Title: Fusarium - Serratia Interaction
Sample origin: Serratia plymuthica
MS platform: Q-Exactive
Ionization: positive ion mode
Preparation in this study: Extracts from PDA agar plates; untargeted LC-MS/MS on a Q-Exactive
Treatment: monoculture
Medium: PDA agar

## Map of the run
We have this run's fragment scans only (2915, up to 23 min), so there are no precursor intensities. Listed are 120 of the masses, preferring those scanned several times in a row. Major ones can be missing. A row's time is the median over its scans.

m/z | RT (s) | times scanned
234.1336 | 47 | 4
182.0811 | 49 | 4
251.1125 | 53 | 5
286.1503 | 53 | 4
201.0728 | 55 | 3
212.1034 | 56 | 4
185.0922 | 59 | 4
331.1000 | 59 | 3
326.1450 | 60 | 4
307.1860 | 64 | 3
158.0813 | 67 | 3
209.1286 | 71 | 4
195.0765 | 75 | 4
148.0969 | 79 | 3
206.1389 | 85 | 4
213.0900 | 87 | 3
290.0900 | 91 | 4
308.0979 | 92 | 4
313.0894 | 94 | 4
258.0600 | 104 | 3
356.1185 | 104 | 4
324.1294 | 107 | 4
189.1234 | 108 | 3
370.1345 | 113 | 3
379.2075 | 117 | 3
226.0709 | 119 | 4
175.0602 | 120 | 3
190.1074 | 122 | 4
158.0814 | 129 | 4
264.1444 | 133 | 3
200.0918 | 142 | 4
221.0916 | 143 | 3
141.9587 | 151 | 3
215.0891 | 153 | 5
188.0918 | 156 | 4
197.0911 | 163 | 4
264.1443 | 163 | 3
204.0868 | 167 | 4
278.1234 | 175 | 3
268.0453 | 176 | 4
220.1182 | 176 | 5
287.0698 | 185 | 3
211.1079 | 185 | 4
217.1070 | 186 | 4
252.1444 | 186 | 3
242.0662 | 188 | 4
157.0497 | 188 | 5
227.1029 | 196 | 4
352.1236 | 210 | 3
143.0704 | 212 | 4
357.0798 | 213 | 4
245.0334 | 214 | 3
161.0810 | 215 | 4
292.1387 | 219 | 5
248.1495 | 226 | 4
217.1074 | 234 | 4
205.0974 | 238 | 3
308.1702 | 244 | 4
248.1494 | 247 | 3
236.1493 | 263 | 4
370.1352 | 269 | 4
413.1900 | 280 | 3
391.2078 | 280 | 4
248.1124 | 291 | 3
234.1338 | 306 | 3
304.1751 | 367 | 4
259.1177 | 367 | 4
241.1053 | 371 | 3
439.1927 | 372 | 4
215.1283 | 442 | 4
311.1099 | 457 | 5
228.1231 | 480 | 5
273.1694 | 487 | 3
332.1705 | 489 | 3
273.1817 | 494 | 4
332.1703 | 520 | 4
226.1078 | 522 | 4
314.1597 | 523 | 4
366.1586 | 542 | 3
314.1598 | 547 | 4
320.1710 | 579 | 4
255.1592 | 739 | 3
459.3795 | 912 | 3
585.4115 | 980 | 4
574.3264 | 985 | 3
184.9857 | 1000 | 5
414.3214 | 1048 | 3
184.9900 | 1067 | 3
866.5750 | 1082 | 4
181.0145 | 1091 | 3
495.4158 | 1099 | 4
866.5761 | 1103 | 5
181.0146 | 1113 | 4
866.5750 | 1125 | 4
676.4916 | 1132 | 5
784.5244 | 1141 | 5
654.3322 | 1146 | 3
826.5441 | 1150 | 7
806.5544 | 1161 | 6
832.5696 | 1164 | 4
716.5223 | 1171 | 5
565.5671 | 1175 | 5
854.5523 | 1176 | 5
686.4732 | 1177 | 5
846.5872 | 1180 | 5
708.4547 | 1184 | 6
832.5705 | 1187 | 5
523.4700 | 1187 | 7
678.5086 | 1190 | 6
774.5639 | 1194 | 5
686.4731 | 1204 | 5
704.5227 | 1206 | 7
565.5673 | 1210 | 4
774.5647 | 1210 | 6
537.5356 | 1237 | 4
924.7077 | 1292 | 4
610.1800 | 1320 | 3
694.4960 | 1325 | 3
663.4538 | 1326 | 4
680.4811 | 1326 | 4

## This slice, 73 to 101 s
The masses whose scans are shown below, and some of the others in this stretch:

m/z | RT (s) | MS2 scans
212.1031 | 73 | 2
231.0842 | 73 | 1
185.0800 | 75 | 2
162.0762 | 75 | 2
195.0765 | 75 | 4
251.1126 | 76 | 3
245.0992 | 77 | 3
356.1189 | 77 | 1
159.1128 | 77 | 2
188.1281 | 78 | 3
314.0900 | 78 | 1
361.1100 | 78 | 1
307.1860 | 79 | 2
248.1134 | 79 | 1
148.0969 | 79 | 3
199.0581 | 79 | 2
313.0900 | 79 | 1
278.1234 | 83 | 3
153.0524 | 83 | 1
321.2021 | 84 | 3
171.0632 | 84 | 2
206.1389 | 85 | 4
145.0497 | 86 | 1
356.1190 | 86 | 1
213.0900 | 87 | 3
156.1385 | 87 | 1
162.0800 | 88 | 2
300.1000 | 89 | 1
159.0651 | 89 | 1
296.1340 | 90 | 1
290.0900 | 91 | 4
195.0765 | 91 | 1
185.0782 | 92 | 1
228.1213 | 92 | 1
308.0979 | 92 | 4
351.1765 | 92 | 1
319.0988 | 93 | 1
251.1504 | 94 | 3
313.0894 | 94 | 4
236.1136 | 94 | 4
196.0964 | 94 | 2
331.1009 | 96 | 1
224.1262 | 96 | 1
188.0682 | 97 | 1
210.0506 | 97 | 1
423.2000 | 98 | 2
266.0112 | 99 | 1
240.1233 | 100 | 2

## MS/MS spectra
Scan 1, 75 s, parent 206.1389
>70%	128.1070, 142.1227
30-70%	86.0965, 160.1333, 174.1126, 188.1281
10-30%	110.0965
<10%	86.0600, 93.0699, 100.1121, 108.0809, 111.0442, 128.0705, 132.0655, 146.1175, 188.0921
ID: Likely formula C9H19NO4 ([M+H]+, ion C9H20NO4+). Estimated probability 0.99. Likely class: Carboxylic acids and derivatives.
Peaks: 188.1281 C9H18NO3+; 174.1126 C8H16NO3+; 160.1333 C8H18NO2+; 142.1227 C8H16NO+; 128.1070 C7H14NO+; 110.0965 C7H12N+; 100.1121 C6H14N+; 86.0965 C5H12N+
Chance of each structure for C9H19NO4 [M+H]+: CC(C)CC(NC(C)C(O)O)C(=O)O 0.24; none of these 0.76

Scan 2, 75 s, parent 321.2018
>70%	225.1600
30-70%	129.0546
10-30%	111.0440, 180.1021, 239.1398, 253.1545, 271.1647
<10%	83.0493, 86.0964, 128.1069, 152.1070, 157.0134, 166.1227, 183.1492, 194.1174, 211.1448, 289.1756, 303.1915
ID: Likely formula C14H28N2O6 ([M+H]+, ion C14H29N2O6+). Estimated probability 0.93.
Peaks: 303.1915 C14H27N2O5+; 289.1756 C13H25N2O5+; 271.1647 C13H23N2O4+; 253.1545 C13H21N2O3+; 239.1398 C12H19N2O3+; 225.1600 C12H21N2O2+; 211.1448 C11H19N2O2+; 194.1174 C11H16NO2+; 183.1492 C10H19N2O+; 166.1227 C10H16NO+; 157.0134 C6H5O5+; 152.1070 C9H14NO+; 129.0546 C6H9O3+; 128.1069 C7H14NO+; 111.0440 C6H7O2+; 86.0964 C5H12N+; 83.0493 C5H7O+

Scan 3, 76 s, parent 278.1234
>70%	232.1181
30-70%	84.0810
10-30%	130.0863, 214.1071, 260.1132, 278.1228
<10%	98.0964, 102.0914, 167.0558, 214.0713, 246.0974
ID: Likely formula C11H19NO7 ([M+H]+, ion C11H20NO7+). Estimated probability 0.95. Likely class: Carboxylic acids and derivatives.
Peaks: 278.1228 C11H20NO7+ precursor; 260.1132 C11H18NO6+; 232.1181 C10H18NO5+; 214.1071 C10H16NO4+; 214.0713 C9H12NO5+; 130.0863 C6H12NO2+; 102.0914 C5H12NO+; 84.0810 C5H10N+

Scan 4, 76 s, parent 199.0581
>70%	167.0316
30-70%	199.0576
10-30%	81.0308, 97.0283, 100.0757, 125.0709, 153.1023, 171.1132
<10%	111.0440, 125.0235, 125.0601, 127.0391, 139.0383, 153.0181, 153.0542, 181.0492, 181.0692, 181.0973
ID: Ion formula probably C7H12NaO5+. Estimated probability 0.53.
Peaks: 199.0576 C7H12NaO5+ precursor; 167.0316 C6H8NaO4+; 139.0383 C7H7O3+; 127.0391 C6H7O3+; 125.0601 C7H9O2+; 125.0235 C6H5O3+; 111.0440 C6H7O2+; 97.0283 C5H5O2+; 81.0308 C3H6NaO+

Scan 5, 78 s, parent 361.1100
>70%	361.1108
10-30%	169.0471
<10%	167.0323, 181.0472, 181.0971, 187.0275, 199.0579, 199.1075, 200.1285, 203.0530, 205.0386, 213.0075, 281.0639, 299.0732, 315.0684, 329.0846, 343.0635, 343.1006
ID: Likely formula C13H22O10 ([M+Na]+, ion C13H22NaO10+). A better scan would help confirm this. Estimated probability 0.73.
Peaks: 361.1108 C13H22NaO10+ precursor; 343.1006 C13H20NaO9+; 329.0846 C12H18NaO9+; 315.0684 C11H16NaO9+; 299.0732 C11H16NaO8+; 203.0530 C6H12NaO6+; 199.0579 C7H12NaO5+; 181.0472 C7H10NaO4+; 169.0471 C6H10NaO4+; 167.0323 C6H8NaO4+

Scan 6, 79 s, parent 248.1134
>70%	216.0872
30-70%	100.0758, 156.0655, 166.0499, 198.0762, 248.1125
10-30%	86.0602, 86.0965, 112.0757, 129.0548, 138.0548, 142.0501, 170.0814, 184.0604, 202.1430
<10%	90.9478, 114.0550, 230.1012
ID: Likely formula C10H17NO6 ([M+H]+, ion C10H18NO6+). Estimated probability 0.95.
Peaks: 248.1125 C10H18NO6+ precursor; 216.0872 C9H14NO5+; 198.0762 C9H12NO4+; 184.0604 C8H10NO4+; 170.0814 C8H12NO3+; 166.0499 C8H8NO3+; 156.0655 C7H10NO3+; 142.0501 C6H8NO3+; 138.0548 C7H8NO2+; 129.0548 C6H9O3+; 114.0550 C5H8NO2+; 112.0757 C6H10NO+; 100.0758 C5H10NO+; 86.0965 C5H12N+; 86.0602 C4H8NO+

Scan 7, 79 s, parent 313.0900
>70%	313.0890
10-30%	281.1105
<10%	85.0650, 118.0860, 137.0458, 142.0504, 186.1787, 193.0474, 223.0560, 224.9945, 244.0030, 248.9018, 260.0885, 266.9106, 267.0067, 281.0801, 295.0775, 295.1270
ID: Ion formula probably C12H18NaO8+. This ion alone may not settle the call.

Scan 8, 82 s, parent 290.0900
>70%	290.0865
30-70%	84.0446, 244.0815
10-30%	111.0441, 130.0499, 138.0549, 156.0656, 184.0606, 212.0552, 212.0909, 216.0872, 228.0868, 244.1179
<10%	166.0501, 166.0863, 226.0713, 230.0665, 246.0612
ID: Ion formula probably C11H16NO8+. Estimated probability 0.80.
Peaks: 290.0865 C11H16NO8+ precursor; 246.0612 C9H12NO7+; 244.0815 C10H14NO6+; 230.0665 C9H12NO6+; 228.0868 C10H14NO5+; 226.0713 C10H12NO5+; 216.0872 C9H14NO5+; 212.0909 C10H14NO4+; 212.0552 C9H10NO5+; 184.0606 C8H10NO4+; 166.0863 C9H12NO2+; 166.0501 C8H8NO3+; 156.0656 C7H10NO3+; 138.0549 C7H8NO2+; 130.0499 C5H8NO3+; 111.0441 C6H7O2+; 84.0446 C4H6NO+

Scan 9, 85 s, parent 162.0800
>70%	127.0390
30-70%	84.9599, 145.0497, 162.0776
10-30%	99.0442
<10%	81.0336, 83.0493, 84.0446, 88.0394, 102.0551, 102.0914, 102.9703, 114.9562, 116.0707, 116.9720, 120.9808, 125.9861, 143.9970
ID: Not annotated.

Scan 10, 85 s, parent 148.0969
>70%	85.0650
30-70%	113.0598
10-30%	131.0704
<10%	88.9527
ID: Ion formula C6H14NO3+; adduct and structure open. Estimated probability 1.00.
Peaks: 131.0704 C6H11O3+; 113.0598 C6H9O2+; 85.0650 C5H9O+

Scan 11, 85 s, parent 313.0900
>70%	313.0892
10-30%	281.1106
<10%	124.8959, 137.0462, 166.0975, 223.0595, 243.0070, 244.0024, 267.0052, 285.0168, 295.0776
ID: Ion formula probably C12H18NaO8+. A better scan would help confirm this.

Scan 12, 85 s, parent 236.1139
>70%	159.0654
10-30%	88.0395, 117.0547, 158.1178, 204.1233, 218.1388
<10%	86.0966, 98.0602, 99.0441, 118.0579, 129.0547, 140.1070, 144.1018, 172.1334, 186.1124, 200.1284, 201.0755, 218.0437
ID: Ion formula probably C9H18NO6+. A better scan would help confirm this. Estimated probability 0.89.
Peaks: 201.0755 C9H13O5+; 159.0654 C7H11O4+; 158.1178 C8H16NO2+; 129.0547 C6H9O3+; 117.0547 C5H9O3+; 99.0441 C5H7O2+

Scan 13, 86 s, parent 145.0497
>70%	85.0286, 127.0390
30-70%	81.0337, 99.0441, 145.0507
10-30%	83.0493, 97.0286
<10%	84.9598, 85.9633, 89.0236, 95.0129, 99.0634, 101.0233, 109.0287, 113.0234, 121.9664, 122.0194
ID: Ion formula C6H9O4+; adduct and structure open. Estimated probability 1.00.
Peaks: 145.0507 C6H9O4+ precursor; 127.0390 C6H7O3+; 109.0287 C6H5O2+; 99.0441 C5H7O2+; 97.0286 C5H5O2+; 85.0286 C4H5O2+; 83.0493 C5H7O+; 81.0337 C5H5O+

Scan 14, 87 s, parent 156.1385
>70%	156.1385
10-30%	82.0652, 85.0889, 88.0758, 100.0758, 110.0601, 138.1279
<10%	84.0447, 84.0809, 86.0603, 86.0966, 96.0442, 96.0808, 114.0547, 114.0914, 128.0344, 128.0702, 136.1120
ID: Ion formula C9H18NO+; adduct and structure open. Estimated probability 0.99.
Peaks: 156.1385 C9H18NO+ precursor; 138.1279 C9H16N+; 114.0914 C6H12NO+; 100.0758 C5H10NO+; 96.0808 C6H10N+; 88.0758 C4H10NO+; 86.0966 C5H12N+; 86.0603 C4H8NO+; 84.0809 C5H10N+; 84.0447 C4H6NO+; 82.0652 C5H8N+

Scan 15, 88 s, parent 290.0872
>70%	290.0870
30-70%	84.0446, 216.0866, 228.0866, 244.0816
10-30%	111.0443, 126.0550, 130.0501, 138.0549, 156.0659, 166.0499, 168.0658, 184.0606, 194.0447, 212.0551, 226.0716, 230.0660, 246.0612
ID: Ion formula probably C11H16NO8+. Estimated probability 0.79.
Peaks: 290.0870 C11H16NO8+ precursor; 246.0612 C9H12NO7+; 244.0816 C10H14NO6+; 230.0660 C9H12NO6+; 228.0866 C10H14NO5+; 226.0716 C10H12NO5+; 216.0866 C9H14NO5+; 212.0551 C9H10NO5+; 194.0447 C9H8NO4+; 184.0606 C8H10NO4+; 168.0658 C8H10NO3+; 166.0499 C8H8NO3+; 156.0659 C7H10NO3+; 138.0549 C7H8NO2+; 130.0501 C5H8NO3+; 126.0550 C6H8NO2+; 111.0443 C6H7O2+; 84.0446 C4H6NO+

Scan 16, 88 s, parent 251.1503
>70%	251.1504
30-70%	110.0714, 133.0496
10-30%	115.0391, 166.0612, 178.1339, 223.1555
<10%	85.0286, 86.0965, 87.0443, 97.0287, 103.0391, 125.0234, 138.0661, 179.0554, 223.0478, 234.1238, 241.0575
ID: Likely formula C12H18N4O2 ([M+H]+, ion C12H19N4O2+). Estimated probability 0.84.
Peaks: 251.1504 C12H19N4O2+ precursor; 234.1238 C12H16N3O2+; 223.1555 C11H19N4O+; 178.1339 C10H16N3+; 166.0612 C7H8N3O2+; 138.0661 C6H8N3O+; 110.0714 C5H8N3+; 97.0287 C5H5O2+; 87.0443 C4H7O2+; 86.0965 C5H12N+; 85.0286 C4H5O2+
Chance of each structure: Cyclo(histidyl-leucyl), CC(C)CC1NC(=O)C(Cc2cnc[nH]2)NC1=O as [M+H]+ 0.15; Histidinyl-Leucine, CC(C)CC(NC(=O)C(N)Cc1c[nH]cn1)C(=O)O as [M+H-H2O]+ 0.07; CCC(C)C1NC(=O)C(Cc2cnc[nH]2)NC1=O as [M+H]+ (in silico) 0.03; none of these 0.75

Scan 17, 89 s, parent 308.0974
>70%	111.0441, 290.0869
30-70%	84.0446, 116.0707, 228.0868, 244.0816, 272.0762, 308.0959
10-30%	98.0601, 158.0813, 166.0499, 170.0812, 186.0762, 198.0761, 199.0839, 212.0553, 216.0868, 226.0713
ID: Ion formula C11H18NO9+; adduct and structure open. Estimated probability 0.99.
Peaks: 308.0959 C11H18NO9+ precursor; 290.0869 C11H16NO8+; 272.0762 C11H14NO7+; 244.0816 C10H14NO6+; 228.0868 C10H14NO5+; 226.0713 C10H12NO5+; 216.0868 C9H14NO5+; 212.0553 C9H10NO5+; 199.0839 C9H13NO4+•; 198.0761 C9H12NO4+; 186.0762 C8H12NO4+; 170.0812 C8H12NO3+; 166.0499 C8H8NO3+; 158.0813 C7H12NO3+; 116.0707 C5H10NO2+; 111.0441 C6H7O2+; 98.0601 C5H8NO+; 84.0446 C4H6NO+

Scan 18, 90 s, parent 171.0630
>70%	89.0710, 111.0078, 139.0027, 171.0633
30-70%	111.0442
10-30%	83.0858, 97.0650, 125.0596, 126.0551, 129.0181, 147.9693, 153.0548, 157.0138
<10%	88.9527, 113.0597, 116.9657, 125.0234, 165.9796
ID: Ion formula probably C6H12NaO4+. This spectrum alone may not be enough to confirm it.

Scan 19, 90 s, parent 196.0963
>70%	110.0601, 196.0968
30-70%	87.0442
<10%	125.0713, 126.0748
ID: Likely formula C10H13NO3 ([M+H]+, ion C10H14NO3+). Estimated probability 0.88.
Peaks: 196.0968 C10H14NO3+ precursor; 110.0601 C6H8NO+; 87.0442 C4H7O2+

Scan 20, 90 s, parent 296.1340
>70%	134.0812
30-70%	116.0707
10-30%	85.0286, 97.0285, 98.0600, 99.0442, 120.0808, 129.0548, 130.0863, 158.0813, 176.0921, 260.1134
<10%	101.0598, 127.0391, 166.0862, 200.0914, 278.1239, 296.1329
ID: Likely formula C11H21NO8 ([M+H]+, ion C11H22NO8+). Estimated probability 0.97.
Peaks: 296.1329 C11H22NO8+ precursor; 278.1239 C11H20NO7+; 260.1134 C11H18NO6+; 200.0914 C9H14NO4+; 176.0921 C7H14NO4+; 166.0862 C9H12NO2+; 158.0813 C7H12NO3+; 134.0812 C5H12NO3+; 130.0863 C6H12NO2+; 129.0548 C6H9O3+; 127.0391 C6H7O3+; 120.0808 C8H10N+; 116.0707 C5H10NO2+; 101.0598 C5H9O2+; 99.0442 C5H7O2+; 98.0600 C5H8NO+; 97.0285 C5H5O2+; 85.0286 C4H5O2+

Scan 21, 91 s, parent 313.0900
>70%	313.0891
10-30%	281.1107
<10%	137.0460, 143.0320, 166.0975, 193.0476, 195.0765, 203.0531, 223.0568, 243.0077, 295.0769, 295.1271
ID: Ion formula probably C12H18NaO8+. A better scan would help confirm this.

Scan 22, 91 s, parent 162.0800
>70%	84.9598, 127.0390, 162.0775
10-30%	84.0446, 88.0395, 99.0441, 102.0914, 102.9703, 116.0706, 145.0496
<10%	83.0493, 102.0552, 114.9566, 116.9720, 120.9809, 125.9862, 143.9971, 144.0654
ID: Unknown.

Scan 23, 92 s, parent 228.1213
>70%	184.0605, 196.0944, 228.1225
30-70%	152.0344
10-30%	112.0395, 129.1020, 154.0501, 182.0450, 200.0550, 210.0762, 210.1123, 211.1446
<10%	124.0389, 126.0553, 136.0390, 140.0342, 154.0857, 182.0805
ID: Precursor loses CH4O to 196.0944. Fragments with one fitting formula: 154.0501 C7H8NO3+, 140.0342 C6H6NO3+, 112.0395 C5H6NO2+.

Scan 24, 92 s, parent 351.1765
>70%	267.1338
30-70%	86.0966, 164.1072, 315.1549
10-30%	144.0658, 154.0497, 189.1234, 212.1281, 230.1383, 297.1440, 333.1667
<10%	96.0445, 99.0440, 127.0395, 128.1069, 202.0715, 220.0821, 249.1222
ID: Likely formula C14H26N2O8 ([M+H]+, ion C14H27N2O8+). Estimated probability 0.99.
Peaks: 333.1667 C14H25N2O7+; 315.1549 C14H23N2O6+; 297.1440 C14H21N2O5+; 267.1338 C13H19N2O4+; 230.1383 C11H20NO4+; 212.1281 C11H18NO3+; 202.0715 C8H12NO5+; 189.1234 C8H17N2O3+; 164.1072 C10H14NO+; 154.0497 C7H8NO3+; 144.0658 C6H10NO3+; 128.1069 C7H14NO+; 127.0395 C6H7O3+; 86.0966 C5H12N+
Chance of each structure for C14H26N2O8 [M+H]+: CC(C)CC(NCC(=O)C(O)C(O)C(O)CO)C(=O)NCC(=O)O (in silico) 0.10; CC(C)CC(NC(C=O)C(O)C(O)C(O)CO)C(=O)NCC(=O)O (in silico) 0.03; none of these 0.87

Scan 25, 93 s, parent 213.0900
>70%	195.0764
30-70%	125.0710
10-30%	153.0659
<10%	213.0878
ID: Ion formula probably C9H13N2O4+. Estimated probability 0.82.
Peaks: 213.0878 C9H13N2O4+ precursor; 195.0764 C9H11N2O3+; 153.0659 C7H9N2O2+; 125.0710 C6H9N2O+

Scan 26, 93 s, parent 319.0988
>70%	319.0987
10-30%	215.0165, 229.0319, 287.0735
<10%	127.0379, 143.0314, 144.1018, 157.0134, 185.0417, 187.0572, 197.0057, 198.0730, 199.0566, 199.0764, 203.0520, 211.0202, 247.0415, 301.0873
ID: Likely formula C11H20O9 ([M+Na]+, ion C11H20NaO9+). Estimated probability 0.80.
Peaks: 319.0987 C11H20NaO9+ precursor; 287.0735 C10H16NaO8+; 247.0415 C7H12NaO8+; 229.0319 C7H10NaO7+; 215.0165 C6H8NaO7+; 203.0520 C6H12NaO6+; 187.0572 C6H12NaO5+; 185.0417 C6H10NaO5+; 157.0134 C6H5O5+; 143.0314 C4H8NaO4+

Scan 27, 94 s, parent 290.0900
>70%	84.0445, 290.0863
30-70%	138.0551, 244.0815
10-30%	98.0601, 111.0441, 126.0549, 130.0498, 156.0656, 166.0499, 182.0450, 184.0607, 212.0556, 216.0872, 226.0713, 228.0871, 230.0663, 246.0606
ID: Ion formula probably C11H16NO8+. Estimated probability 0.80.
Peaks: 290.0863 C11H16NO8+ precursor; 246.0606 C9H12NO7+; 244.0815 C10H14NO6+; 230.0663 C9H12NO6+; 228.0871 C10H14NO5+; 226.0713 C10H12NO5+; 216.0872 C9H14NO5+; 212.0556 C9H10NO5+; 184.0607 C8H10NO4+; 182.0450 C8H8NO4+; 166.0499 C8H8NO3+; 156.0656 C7H10NO3+; 138.0551 C7H8NO2+; 130.0498 C5H8NO3+; 126.0549 C6H8NO2+; 111.0441 C6H7O2+; 98.0601 C5H8NO+; 84.0445 C4H6NO+

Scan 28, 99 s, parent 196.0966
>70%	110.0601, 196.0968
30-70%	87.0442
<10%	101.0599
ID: Ion formula C10H14NO3+; adduct and structure open. Estimated probability 0.99.
Peaks: 196.0968 C10H14NO3+ precursor; 110.0601 C6H8NO+; 87.0442 C4H7O2+

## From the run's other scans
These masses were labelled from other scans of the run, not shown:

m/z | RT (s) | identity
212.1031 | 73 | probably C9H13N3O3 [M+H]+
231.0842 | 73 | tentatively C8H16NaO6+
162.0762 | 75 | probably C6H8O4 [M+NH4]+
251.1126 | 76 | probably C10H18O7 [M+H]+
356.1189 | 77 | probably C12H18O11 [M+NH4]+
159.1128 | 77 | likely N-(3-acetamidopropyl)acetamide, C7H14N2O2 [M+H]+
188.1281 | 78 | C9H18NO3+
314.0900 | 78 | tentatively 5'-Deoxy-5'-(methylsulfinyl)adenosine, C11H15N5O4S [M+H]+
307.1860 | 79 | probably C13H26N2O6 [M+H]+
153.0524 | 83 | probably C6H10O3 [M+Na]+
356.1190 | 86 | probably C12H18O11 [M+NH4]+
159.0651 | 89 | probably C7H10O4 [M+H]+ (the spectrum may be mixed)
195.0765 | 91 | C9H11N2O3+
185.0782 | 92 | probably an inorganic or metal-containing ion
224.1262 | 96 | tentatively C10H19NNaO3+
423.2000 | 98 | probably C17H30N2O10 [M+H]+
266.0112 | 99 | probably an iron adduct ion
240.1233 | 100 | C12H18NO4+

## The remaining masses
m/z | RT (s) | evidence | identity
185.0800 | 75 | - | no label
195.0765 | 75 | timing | probably [M+H-NH3]+ of the molecule that gives 212.1031 (C9H13N3O3)
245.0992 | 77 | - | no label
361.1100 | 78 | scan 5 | probably C13H22O10 [M+Na]+
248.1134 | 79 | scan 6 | probably C10H17NO6 [M+H]+
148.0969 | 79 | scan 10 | C6H14NO3+
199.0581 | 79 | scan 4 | tentatively C7H12NaO5+
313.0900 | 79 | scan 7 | tentatively C12H18NaO8+
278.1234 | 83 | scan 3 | probably C11H19NO7 [M+H]+
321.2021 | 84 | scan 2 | probably C14H28N2O6 [M+H]+
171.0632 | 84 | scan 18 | tentatively C6H12NaO4+
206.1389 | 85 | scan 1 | probably C9H19NO4 [M+H]+
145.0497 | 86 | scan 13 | C6H9O4+
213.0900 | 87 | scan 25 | tentatively C9H13N2O4+
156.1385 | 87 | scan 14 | C9H18NO+
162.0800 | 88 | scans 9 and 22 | no label
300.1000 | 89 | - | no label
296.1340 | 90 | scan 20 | probably C11H21NO8 [M+H]+
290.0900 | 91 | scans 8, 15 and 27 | tentatively C11H16NO8+
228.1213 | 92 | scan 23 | no label
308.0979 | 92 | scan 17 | C11H18NO9+
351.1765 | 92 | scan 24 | probably C14H26N2O8 [M+H]+
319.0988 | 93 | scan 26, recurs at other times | probably C11H20O9 [M+Na]+ (perhaps background, or a peak's tail)
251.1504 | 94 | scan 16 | probably C12H18N4O2 [M+H]+
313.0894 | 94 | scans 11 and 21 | tentatively C12H18NaO8+
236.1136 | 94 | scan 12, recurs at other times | tentatively C9H18NO6+ (perhaps background, or a peak's tail)
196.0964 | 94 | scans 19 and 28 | probably C10H13NO3 [M+H]+
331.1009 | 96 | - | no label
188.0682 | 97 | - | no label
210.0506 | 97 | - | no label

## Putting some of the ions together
- At 73 s, 2 masses probably come from one molecule, C9H13N3O3: 212.1031 [M+H]+ and 195.0765 [M+H-NH3]+.